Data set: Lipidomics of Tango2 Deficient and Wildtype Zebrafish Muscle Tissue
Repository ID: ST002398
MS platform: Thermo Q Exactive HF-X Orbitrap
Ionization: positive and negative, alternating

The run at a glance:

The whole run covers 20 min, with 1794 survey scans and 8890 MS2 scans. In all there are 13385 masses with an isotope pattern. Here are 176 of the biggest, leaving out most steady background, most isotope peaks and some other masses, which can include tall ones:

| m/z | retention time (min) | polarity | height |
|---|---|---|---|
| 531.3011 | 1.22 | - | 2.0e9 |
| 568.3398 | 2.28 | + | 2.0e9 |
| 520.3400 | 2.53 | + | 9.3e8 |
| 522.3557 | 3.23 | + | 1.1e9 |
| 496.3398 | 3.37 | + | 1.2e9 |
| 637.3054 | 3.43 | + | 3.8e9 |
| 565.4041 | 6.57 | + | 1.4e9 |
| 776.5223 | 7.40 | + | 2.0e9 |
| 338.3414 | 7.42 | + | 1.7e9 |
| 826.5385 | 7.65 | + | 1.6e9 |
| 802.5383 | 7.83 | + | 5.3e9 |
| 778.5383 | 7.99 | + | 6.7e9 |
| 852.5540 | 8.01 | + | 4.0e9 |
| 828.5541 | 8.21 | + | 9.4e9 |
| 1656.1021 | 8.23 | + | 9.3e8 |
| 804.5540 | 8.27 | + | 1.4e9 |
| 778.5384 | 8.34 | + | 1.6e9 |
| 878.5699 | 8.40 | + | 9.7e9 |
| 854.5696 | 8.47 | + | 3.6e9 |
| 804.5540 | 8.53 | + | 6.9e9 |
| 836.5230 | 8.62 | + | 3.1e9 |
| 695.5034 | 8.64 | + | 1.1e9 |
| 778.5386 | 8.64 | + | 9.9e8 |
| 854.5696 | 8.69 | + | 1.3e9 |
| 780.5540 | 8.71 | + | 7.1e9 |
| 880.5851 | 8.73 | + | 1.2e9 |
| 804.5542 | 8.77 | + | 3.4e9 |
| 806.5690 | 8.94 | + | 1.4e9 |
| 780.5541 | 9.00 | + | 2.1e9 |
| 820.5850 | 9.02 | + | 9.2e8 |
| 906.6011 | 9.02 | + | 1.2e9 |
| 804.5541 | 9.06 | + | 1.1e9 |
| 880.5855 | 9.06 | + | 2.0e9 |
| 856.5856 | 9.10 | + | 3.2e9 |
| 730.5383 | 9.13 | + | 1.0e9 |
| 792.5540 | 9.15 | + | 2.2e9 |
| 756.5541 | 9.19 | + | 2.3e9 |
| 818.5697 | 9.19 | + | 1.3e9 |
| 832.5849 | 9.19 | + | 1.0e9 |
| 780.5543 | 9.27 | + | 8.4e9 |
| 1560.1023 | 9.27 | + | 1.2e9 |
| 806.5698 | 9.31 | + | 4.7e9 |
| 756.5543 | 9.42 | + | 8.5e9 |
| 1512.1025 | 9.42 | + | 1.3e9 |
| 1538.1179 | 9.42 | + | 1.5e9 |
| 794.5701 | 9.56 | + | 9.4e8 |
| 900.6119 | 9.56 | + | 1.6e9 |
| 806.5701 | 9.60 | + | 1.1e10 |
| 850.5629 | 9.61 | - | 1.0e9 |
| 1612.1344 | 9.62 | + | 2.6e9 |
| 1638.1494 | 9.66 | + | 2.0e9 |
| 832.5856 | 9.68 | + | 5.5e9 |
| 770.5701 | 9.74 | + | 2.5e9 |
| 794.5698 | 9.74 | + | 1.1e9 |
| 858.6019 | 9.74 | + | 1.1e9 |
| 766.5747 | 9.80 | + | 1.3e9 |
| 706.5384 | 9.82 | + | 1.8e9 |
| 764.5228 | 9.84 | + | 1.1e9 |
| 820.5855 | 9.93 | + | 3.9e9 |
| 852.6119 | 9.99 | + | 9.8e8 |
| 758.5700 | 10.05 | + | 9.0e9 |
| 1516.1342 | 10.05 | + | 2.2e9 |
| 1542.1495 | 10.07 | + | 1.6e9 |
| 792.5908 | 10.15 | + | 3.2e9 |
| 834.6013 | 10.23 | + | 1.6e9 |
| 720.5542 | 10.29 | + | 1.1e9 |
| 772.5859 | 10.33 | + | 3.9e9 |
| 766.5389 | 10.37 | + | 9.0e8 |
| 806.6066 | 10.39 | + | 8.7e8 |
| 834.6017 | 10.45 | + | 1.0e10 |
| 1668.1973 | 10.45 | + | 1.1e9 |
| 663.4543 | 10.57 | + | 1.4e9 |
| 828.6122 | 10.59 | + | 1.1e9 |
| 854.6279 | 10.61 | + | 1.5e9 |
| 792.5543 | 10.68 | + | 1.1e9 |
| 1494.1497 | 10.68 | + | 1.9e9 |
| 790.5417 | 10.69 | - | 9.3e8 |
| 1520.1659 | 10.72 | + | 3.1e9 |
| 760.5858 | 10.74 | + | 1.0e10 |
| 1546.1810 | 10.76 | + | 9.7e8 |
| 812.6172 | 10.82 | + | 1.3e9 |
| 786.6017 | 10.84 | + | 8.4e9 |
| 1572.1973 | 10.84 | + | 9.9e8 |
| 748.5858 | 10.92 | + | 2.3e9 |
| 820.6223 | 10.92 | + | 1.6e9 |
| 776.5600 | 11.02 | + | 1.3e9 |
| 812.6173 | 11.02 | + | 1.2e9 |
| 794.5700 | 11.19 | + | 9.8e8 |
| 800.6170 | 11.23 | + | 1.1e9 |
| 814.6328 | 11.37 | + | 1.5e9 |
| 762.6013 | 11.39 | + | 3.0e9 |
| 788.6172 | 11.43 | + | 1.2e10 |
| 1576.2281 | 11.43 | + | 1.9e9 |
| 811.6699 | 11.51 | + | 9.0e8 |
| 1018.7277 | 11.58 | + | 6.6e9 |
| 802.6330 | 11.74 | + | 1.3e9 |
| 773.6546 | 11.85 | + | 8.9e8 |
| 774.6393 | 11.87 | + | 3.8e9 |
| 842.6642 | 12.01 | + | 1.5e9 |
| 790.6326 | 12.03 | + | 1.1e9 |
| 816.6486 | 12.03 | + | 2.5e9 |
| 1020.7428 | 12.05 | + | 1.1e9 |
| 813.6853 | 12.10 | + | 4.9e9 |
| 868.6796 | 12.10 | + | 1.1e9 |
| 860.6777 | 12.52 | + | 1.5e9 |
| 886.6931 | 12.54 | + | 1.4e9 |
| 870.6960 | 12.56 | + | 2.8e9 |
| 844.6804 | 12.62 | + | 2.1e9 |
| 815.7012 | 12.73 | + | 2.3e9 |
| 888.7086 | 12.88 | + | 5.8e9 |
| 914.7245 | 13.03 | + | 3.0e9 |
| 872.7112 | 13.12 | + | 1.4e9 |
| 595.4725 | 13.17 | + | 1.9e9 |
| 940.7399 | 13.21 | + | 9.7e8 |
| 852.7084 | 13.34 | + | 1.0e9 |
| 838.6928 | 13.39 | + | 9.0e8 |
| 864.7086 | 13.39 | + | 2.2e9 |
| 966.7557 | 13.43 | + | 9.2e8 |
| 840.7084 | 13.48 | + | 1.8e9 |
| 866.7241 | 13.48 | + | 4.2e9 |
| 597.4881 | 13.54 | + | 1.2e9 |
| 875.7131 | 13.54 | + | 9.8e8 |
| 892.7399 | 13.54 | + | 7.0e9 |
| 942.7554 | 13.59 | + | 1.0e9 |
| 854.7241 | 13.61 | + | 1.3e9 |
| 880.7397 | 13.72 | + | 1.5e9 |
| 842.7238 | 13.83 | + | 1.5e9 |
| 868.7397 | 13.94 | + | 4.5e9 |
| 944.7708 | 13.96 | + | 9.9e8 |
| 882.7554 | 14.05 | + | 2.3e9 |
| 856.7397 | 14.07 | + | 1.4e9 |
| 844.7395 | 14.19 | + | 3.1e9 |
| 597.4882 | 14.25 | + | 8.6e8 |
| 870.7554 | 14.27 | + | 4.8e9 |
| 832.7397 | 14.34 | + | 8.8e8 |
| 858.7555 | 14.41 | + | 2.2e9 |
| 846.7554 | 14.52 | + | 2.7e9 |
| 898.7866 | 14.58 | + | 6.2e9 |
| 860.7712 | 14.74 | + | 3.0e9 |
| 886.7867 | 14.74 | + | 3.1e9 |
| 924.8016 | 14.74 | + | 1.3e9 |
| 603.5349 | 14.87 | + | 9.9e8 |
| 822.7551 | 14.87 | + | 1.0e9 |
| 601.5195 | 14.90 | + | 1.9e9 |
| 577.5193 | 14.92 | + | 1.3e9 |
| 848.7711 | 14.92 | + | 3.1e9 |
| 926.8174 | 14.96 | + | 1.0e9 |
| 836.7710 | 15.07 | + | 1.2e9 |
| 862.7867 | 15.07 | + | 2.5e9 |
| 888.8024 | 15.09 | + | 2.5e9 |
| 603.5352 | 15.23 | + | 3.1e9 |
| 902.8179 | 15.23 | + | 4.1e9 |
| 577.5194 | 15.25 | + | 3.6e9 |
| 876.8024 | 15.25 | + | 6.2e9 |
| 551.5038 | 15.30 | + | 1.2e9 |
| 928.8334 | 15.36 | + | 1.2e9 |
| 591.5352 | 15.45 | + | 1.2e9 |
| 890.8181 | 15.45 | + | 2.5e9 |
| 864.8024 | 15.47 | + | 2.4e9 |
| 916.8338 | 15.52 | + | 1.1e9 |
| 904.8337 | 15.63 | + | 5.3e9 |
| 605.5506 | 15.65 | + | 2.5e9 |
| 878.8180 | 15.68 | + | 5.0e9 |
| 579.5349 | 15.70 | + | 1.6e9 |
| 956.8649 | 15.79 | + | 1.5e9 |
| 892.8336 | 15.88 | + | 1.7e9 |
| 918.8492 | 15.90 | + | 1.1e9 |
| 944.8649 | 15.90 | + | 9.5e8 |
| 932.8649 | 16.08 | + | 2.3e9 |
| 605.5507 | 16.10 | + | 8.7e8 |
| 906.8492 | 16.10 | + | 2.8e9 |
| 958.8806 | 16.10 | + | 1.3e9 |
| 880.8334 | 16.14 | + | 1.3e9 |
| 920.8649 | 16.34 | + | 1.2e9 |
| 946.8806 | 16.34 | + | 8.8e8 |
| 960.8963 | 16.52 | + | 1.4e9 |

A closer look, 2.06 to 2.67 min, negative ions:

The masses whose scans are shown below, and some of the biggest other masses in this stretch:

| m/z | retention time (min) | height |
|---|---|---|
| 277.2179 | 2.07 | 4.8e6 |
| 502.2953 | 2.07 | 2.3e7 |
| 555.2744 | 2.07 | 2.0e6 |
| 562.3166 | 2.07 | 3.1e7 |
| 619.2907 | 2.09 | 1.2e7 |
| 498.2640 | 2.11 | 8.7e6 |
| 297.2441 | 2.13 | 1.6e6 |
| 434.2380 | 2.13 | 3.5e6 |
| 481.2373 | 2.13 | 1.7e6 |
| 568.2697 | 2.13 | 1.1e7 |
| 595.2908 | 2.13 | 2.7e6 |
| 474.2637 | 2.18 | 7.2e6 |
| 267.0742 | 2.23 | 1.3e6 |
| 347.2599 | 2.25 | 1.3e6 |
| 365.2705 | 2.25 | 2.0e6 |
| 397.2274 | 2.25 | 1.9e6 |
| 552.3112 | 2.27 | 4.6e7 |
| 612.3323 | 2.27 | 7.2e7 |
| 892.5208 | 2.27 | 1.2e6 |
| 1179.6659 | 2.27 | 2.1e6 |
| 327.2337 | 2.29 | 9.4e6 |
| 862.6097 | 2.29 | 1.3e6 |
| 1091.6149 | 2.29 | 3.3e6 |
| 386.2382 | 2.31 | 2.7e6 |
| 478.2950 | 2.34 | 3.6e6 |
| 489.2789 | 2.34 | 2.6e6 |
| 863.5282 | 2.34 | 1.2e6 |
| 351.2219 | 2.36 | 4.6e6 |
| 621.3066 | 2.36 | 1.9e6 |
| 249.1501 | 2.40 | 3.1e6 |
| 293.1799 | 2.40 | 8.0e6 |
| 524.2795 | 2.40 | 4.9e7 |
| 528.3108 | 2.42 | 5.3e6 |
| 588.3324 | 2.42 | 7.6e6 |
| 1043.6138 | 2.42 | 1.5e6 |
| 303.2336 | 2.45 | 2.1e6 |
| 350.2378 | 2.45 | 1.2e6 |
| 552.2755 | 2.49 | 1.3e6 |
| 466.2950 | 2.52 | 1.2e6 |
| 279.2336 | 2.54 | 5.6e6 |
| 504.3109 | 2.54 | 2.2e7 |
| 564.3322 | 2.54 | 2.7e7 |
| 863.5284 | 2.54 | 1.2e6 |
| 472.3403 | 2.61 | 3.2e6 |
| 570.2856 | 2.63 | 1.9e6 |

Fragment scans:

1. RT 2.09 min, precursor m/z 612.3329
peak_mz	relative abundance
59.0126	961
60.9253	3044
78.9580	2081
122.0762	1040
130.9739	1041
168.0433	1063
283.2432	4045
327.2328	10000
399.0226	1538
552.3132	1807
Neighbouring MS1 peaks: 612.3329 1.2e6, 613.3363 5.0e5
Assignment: Fragments are those of a lysophosphatidylcholine. Mass fits LPC 22:6, C30H50NO7P, as [M+HCOO]-.
Fragment ions:
  168.0433: C4H11NO4P-
  283.2432: C21H31-
  327.2328: C15H36O5P-
  552.3132: C29H47NO7P- (loss of C2H4O2)

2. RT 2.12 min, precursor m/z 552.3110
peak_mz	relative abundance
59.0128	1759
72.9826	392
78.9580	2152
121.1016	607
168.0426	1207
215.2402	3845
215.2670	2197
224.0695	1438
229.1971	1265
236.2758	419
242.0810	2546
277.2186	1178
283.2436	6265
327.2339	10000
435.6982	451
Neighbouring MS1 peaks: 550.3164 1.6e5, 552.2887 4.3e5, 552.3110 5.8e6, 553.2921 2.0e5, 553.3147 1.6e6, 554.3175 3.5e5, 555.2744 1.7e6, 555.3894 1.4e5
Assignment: Elutes with scan 1, which has this ion among its fragments, so it may be a piece broken off in the ion source. Going by this scan only: Likely formula C29H48NO7P ([M-H]-, ion C29H47NO7P-). (p = 0.94).
Chance of each structure for C29H48NO7P [M-H]-:
  CCC=CCC=CCC=CCC=CCC=CCC=CCCC(=O)OCC(O)COP(=O)(O)OCCN(C)C (in silico), p=0.13
  something else, p=0.87
Fragment ions:
  224.0695: C7H15NO5P-
  229.1971: C17H25-
  242.0810: C7H17NO6P-
  277.2186: C18H29O2-
  283.2436: C21H31-
  327.2339: C22H31O2-

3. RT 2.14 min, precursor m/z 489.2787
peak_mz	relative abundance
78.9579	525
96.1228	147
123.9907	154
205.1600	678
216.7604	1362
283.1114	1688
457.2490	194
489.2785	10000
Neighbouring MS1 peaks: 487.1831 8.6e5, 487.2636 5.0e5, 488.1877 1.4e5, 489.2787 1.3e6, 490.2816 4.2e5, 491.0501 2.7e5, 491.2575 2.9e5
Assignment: Ion formula C28H42O5P-; adduct and structure open. (p = 0.97).
Fragment ions:
  205.1600: C14H21O-
  283.1114: C14H20O4P-
  489.2785: C28H42O5P- precursor

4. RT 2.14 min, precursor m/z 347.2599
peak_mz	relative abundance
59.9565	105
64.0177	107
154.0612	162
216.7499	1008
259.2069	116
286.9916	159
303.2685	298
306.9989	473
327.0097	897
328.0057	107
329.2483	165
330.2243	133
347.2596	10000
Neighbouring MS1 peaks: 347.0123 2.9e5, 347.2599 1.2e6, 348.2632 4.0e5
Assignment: Likely formula C22H36O3 ([M-H]-, ion C22H35O3-).

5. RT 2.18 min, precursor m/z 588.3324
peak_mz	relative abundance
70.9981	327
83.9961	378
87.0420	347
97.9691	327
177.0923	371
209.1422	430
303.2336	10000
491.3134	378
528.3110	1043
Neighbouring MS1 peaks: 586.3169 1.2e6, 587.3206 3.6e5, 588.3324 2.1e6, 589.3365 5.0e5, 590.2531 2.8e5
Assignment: Lipid: LPC 20:4 (C28H50NO7P, [M+HCOO]-).
Fragment ions:
  303.2336: C20H31O2-
  528.3110: C27H47NO7P- (loss of C2H4O2)

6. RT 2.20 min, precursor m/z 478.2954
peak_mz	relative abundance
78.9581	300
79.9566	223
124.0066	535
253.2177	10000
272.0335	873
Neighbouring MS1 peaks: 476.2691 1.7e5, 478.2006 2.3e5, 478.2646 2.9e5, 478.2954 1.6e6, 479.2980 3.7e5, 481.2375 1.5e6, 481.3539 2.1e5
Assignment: Likely formula C23H46NO7P ([M-H]-, ion C23H45NO7P-). (p = 0.98). Likely class: Glycerophospholipids.
Chance of each structure for C23H46NO7P [M-H]-:
  CCCCCCC=CCCCCCCCC(=O)OCC(O)COP(=O)(O)OCCN(C)C (in silico), p=0.15
  something else, p=0.85
Fragment ions:
  253.2177: C16H29O2-

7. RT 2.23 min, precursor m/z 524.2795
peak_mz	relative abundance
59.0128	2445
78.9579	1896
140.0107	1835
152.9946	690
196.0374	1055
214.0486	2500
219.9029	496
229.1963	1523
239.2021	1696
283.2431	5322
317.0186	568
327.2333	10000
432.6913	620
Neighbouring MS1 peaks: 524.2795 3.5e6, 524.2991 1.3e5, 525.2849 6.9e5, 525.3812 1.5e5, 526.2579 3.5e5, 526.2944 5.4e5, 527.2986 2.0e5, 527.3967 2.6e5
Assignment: Level 3: LPE 22:6 | C27H44NO7P | [M-H]-.
Fragment ions:
  214.0486: C5H13NO6P-
  229.1963: C17H25-
  239.2021: C15H27O2-

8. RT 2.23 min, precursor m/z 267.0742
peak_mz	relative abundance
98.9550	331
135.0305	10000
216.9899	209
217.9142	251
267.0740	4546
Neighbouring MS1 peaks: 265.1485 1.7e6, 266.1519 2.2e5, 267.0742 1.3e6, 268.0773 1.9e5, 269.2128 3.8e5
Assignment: [M-H]- of C10H12N4O5, probably Inosine, O=c1nc[nH]c2c1ncn2C1OC(CO)C(O)C1O. (p = 0.78).
Chance of each structure for C10H12N4O5 [M-H]-:
  Inosine, O=c1nc[nH]c2c1ncn2C1OC(CO)C(O)C1O, p=0.78
  Allopurinol riboside, OCC1OC(n2ncc3c(O)ncnc32)C(O)C1O, p=0.07
  2-(hydroxymethyl)-5-(7H-purin-6-yloxy)oxolane-3,4-diol, OCC1OC(Oc2ncnc3nc[nH]c23)C(O)C1O, p=0.03
  something else, p=0.12
Fragment ions:
  135.0305: C4H7O5- (loss of C6H4N4)
  267.0740: C10H11N4O5- precursor

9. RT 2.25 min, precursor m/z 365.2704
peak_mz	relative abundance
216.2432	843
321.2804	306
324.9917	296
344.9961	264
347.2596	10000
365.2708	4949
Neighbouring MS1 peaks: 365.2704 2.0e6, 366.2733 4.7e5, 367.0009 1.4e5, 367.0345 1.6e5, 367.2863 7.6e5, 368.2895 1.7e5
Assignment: Best ion formula, uncertain: C22H37O4-. (p = 0.68).
Chance of each structure for C22H38O4 [M-H]-:
  8,13-dimethylicosa-8,12-dienedioic acid, CC(=CCCC=C(C)CCCCCCC(=O)O)CCCCCCC(=O)O, p=0.06
  CCCCCCC1C=CC(CCCCCCCC(=O)O)C(CC(=O)O)C1, p=0.06
  CCCCCCC1C=CC(CCCCCCCC(=O)O)CC1CC(=O)O, p=0.04
  something else, p=0.84
Fragment ions:
  347.2596: C22H35O3- (loss of H2O)
  365.2708: C22H37O4- precursor

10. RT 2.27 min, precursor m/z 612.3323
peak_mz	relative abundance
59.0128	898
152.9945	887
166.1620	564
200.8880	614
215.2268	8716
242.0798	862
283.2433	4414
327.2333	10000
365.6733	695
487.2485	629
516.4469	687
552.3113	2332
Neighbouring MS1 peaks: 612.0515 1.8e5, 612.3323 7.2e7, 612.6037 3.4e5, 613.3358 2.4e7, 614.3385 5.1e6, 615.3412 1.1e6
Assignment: Best ion formula, uncertain: C31H51NO9P-. (p = 0.71).
Fragment ions:
  283.2433: C21H31-
  487.2485: C24H40O8P- (loss of C7H11NO)
  552.3113: C29H47NO7P- (loss of C2H4O2)

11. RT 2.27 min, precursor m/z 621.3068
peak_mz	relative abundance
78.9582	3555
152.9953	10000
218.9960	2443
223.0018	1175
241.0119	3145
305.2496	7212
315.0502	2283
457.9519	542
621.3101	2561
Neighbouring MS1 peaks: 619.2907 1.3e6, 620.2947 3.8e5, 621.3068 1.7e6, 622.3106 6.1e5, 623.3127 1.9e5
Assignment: [M-H]- of LPI 20:3, C29H51O12P (rule-based lipid annotation). Double-bond position and branching are not determined.
Fragment ions:
  223.0018: C6H8O7P-
  305.2496: C20H33O2-
  315.0502: C9H16O10P-
  621.3101: C29H50O12P- precursor

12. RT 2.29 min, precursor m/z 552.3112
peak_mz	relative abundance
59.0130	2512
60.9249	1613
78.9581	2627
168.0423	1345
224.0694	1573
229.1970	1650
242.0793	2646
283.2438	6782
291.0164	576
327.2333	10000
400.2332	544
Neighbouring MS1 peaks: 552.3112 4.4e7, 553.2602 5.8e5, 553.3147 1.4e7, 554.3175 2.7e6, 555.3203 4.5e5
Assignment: Appears at about the same time as scan 1, whose fragments include this mass, so it may be a piece broken off in the ion source. Without that clue: Likely formula C29H48NO7P ([M-H]-, ion C29H47NO7P-). (p = 0.96).
Chance of each structure for C29H48NO7P [M-H]-:
  CCC=CCC=CCC=CCC=CCC=CCC=CCCC(=O)OCC(O)COP(=O)(O)OCCN(C)C (in silico), p=0.13
  something else, p=0.87
Fragment ions:
  224.0694: C7H15NO5P-
  229.1970: C17H25-
  283.2438: C21H31-

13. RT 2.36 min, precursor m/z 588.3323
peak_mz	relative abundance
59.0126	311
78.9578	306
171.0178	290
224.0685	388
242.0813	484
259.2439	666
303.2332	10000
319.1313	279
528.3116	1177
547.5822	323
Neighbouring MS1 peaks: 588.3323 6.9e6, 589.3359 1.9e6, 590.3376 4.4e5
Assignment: [M+HCOO]- of LPC 20:4, C28H50NO7P (rule-based lipid annotation). Double-bond position and branching are not determined.
Fragment ions:
  242.0813: C7H17NO6P-
  259.2439: C19H31-
  303.2332: C20H31O2-
  528.3116: C27H47NO7P- (loss of C2H4O2)

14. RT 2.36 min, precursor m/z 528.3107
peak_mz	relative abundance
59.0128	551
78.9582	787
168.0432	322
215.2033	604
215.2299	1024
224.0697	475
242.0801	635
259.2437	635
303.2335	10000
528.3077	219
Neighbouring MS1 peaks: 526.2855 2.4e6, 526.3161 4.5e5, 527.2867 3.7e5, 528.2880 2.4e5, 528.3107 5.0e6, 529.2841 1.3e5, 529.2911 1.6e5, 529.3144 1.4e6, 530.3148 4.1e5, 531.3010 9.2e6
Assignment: Comes out with scan 5, which has this ion among its fragments, so it may be a piece broken off in the ion source. Going by this scan only: Likely formula C27H48NO7P ([M-H]-, ion C27H47NO7P-). (p = 0.98).
Fragment ions:
  215.2033: C13H27O2-
  224.0697: C7H15NO5P-
  242.0801: C7H17NO6P-
  259.2437: C19H31-
  303.2335: C20H31O2-
  528.3077: C27H47NO7P- precursor

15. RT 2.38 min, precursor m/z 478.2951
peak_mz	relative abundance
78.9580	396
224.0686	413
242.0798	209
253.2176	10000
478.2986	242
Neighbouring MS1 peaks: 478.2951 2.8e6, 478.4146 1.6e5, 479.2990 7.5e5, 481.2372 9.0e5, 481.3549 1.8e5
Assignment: Likely formula C23H46NO7P ([M-H]-, ion C23H45NO7P-). (p = 0.99). Likely class: Glycerophospholipids.
Chance of each structure for C23H46NO7P [M-H]-:
  CCCCCCC=CCCCCCCCC(=O)OCC(O)COP(=O)(O)OCCN(C)C (in silico), p=0.15
  something else, p=0.85
Fragment ions:
  253.2176: C16H29O2-
  478.2986: C23H45NO7P- precursor

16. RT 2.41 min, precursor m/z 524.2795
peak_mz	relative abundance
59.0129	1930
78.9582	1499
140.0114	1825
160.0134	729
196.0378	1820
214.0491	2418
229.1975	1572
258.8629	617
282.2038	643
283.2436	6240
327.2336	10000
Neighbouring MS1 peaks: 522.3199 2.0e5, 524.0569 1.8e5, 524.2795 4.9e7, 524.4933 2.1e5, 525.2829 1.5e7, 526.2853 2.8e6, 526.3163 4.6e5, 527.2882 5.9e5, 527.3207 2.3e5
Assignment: [M-H]- of LPE 22:6, C27H44NO7P (rule-based lipid annotation). Double-bond position and branching are not determined.
Fragment ions:
  140.0114: C6H4O4-•
  214.0491: C5H13NO6P-
  229.1975: C17H25-
  283.2436: C21H31-

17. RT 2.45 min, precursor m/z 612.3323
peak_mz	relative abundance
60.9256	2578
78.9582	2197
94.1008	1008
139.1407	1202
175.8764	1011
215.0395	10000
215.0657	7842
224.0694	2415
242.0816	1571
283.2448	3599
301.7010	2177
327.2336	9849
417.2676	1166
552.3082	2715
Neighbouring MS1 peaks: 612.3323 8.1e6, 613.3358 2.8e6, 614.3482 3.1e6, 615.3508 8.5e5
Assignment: [M+HCOO]- of LPC 22:6, C30H50NO7P (rule-based lipid annotation).
Fragment ions:
  224.0694: C7H15NO5P-
  242.0816: C7H17NO6P-
  283.2448: C21H31-
  327.2336: C22H31O2-
  417.2676: C25H37O5- (loss of C6H14NO4P)

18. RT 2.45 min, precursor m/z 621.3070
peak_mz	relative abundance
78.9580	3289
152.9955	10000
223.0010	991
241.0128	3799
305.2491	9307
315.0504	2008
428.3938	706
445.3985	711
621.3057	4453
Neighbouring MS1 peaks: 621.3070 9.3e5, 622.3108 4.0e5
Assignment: Level 3: LPI 20:3 | C29H51O12P | [M-H]-.
Fragment ions:
  241.0128: C6H10O8P-
  305.2491: C20H33O2-
  315.0504: C9H16O10P-
  621.3057: C29H50O12P- precursor

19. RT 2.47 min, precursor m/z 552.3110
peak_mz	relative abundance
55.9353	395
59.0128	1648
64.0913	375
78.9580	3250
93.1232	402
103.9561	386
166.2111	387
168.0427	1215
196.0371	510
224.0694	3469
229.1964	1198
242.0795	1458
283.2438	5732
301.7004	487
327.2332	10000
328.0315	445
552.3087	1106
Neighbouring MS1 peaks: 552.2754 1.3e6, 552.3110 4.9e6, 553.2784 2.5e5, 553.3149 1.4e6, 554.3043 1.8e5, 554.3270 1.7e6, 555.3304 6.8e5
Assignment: This mass peaks at the same time as that of scan 1, which has this ion among its fragments, so it may be a piece formed before the scan. Going by this scan only: Ion formula C29H47NO7P-; adduct and structure open. (p = 0.97).
Fragment ions:
  168.0427: C8H8O4-•
  229.1964: C17H25-
  283.2438: C21H31-
  552.3087: C29H47NO7P- precursor

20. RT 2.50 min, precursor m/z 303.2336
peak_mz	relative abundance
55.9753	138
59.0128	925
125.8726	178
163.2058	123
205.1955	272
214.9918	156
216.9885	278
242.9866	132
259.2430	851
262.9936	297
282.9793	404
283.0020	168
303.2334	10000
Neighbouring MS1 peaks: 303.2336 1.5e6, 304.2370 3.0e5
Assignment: This mass peaks at the same time as that of scan 5, which has this ion among its fragments, so it may be a piece broken off in the ion source. From this scan alone: Ion formula C20H31O2-; adduct and structure open.

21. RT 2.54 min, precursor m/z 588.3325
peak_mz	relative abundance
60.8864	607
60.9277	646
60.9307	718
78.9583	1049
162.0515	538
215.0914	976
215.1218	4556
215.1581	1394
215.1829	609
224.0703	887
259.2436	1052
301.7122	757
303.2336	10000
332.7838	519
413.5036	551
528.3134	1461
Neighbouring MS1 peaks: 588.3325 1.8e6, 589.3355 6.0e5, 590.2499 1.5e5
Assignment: Lipid: LPC 20:4 (C28H50NO7P, [M+HCOO]-). Double-bond position and branching are not determined.
Fragment ions:
  224.0703: C7H15NO5P-
  259.2436: C19H31-
  303.2336: C20H31O2-
  528.3134: C27H47NO7P- (loss of C2H4O2)

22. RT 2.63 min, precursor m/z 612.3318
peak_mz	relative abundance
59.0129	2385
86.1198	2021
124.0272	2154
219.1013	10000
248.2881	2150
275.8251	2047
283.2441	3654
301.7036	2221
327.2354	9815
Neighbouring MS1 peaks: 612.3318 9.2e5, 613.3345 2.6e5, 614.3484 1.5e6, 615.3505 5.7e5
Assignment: Best ion formula, uncertain: C31H51NO9P-.

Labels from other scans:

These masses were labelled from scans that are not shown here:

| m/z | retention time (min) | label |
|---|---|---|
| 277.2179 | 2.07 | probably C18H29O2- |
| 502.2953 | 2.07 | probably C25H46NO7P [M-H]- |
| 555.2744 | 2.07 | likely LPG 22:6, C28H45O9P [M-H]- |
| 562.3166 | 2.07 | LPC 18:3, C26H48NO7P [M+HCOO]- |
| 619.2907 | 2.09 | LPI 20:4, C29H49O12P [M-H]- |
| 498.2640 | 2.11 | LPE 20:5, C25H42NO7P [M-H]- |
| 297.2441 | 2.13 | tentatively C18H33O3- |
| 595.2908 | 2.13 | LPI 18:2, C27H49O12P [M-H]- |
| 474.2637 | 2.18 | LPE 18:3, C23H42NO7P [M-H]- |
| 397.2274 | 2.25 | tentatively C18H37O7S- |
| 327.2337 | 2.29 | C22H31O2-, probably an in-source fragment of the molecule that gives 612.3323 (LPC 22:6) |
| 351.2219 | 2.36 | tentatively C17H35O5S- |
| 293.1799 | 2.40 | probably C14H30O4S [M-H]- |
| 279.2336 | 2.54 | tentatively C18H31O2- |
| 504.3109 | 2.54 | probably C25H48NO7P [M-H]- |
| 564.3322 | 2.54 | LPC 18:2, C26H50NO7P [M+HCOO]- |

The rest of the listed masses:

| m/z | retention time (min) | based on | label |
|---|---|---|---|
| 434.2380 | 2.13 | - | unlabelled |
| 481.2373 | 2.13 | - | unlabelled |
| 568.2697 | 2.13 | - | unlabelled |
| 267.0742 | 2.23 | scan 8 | likely Inosine, C10H12N4O5 [M-H]- |
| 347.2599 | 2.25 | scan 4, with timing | C22H35O3-, probably an in-source fragment of the molecule that gives 365.2705 (tentatively C22H37O4-) |
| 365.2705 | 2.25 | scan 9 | tentatively C22H37O4- |
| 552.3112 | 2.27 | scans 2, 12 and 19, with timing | C29H47NO7P-, probably an in-source fragment of the molecule that gives 612.3323 (LPC 22:6) |
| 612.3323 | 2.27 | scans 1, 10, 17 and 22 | LPC 22:6, C30H50NO7P [M+HCOO]- |
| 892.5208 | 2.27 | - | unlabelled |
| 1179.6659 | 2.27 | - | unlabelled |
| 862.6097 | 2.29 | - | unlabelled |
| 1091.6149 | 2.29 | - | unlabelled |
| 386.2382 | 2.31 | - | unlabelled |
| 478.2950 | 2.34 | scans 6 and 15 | probably C23H46NO7P [M-H]- |
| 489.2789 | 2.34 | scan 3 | C28H42O5P- |
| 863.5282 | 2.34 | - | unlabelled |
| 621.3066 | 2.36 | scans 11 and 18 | LPI 20:3, C29H51O12P [M-H]- |
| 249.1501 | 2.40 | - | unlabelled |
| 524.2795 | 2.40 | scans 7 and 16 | LPE 22:6, C27H44NO7P [M-H]- |
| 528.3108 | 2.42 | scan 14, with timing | C27H47NO7P-, probably an in-source fragment of the molecule that gives 588.3324 (LPC 20:4) |
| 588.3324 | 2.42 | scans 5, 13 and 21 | LPC 20:4, C28H50NO7P [M+HCOO]- |
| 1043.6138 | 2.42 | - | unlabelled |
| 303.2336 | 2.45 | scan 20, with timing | C20H31O2-, probably an in-source fragment of the molecule that gives 588.3324 (LPC 20:4) |
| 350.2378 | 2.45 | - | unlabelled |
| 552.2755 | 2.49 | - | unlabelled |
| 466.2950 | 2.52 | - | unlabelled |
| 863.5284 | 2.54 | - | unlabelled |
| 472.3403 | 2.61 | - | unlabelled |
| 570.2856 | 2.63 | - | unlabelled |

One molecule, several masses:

- At 2.27 min, 3 masses probably come from one molecule, LPC 22:6 (C30H50NO7P): 612.3323 [M+HCOO]-, 327.2337 fragment and 552.3112 fragment.
- At 2.42 min, 3 masses probably come from one molecule, LPC 20:4 (C28H50NO7P): 588.3324 [M+HCOO]-, 303.2336 fragment and 528.3108 fragment.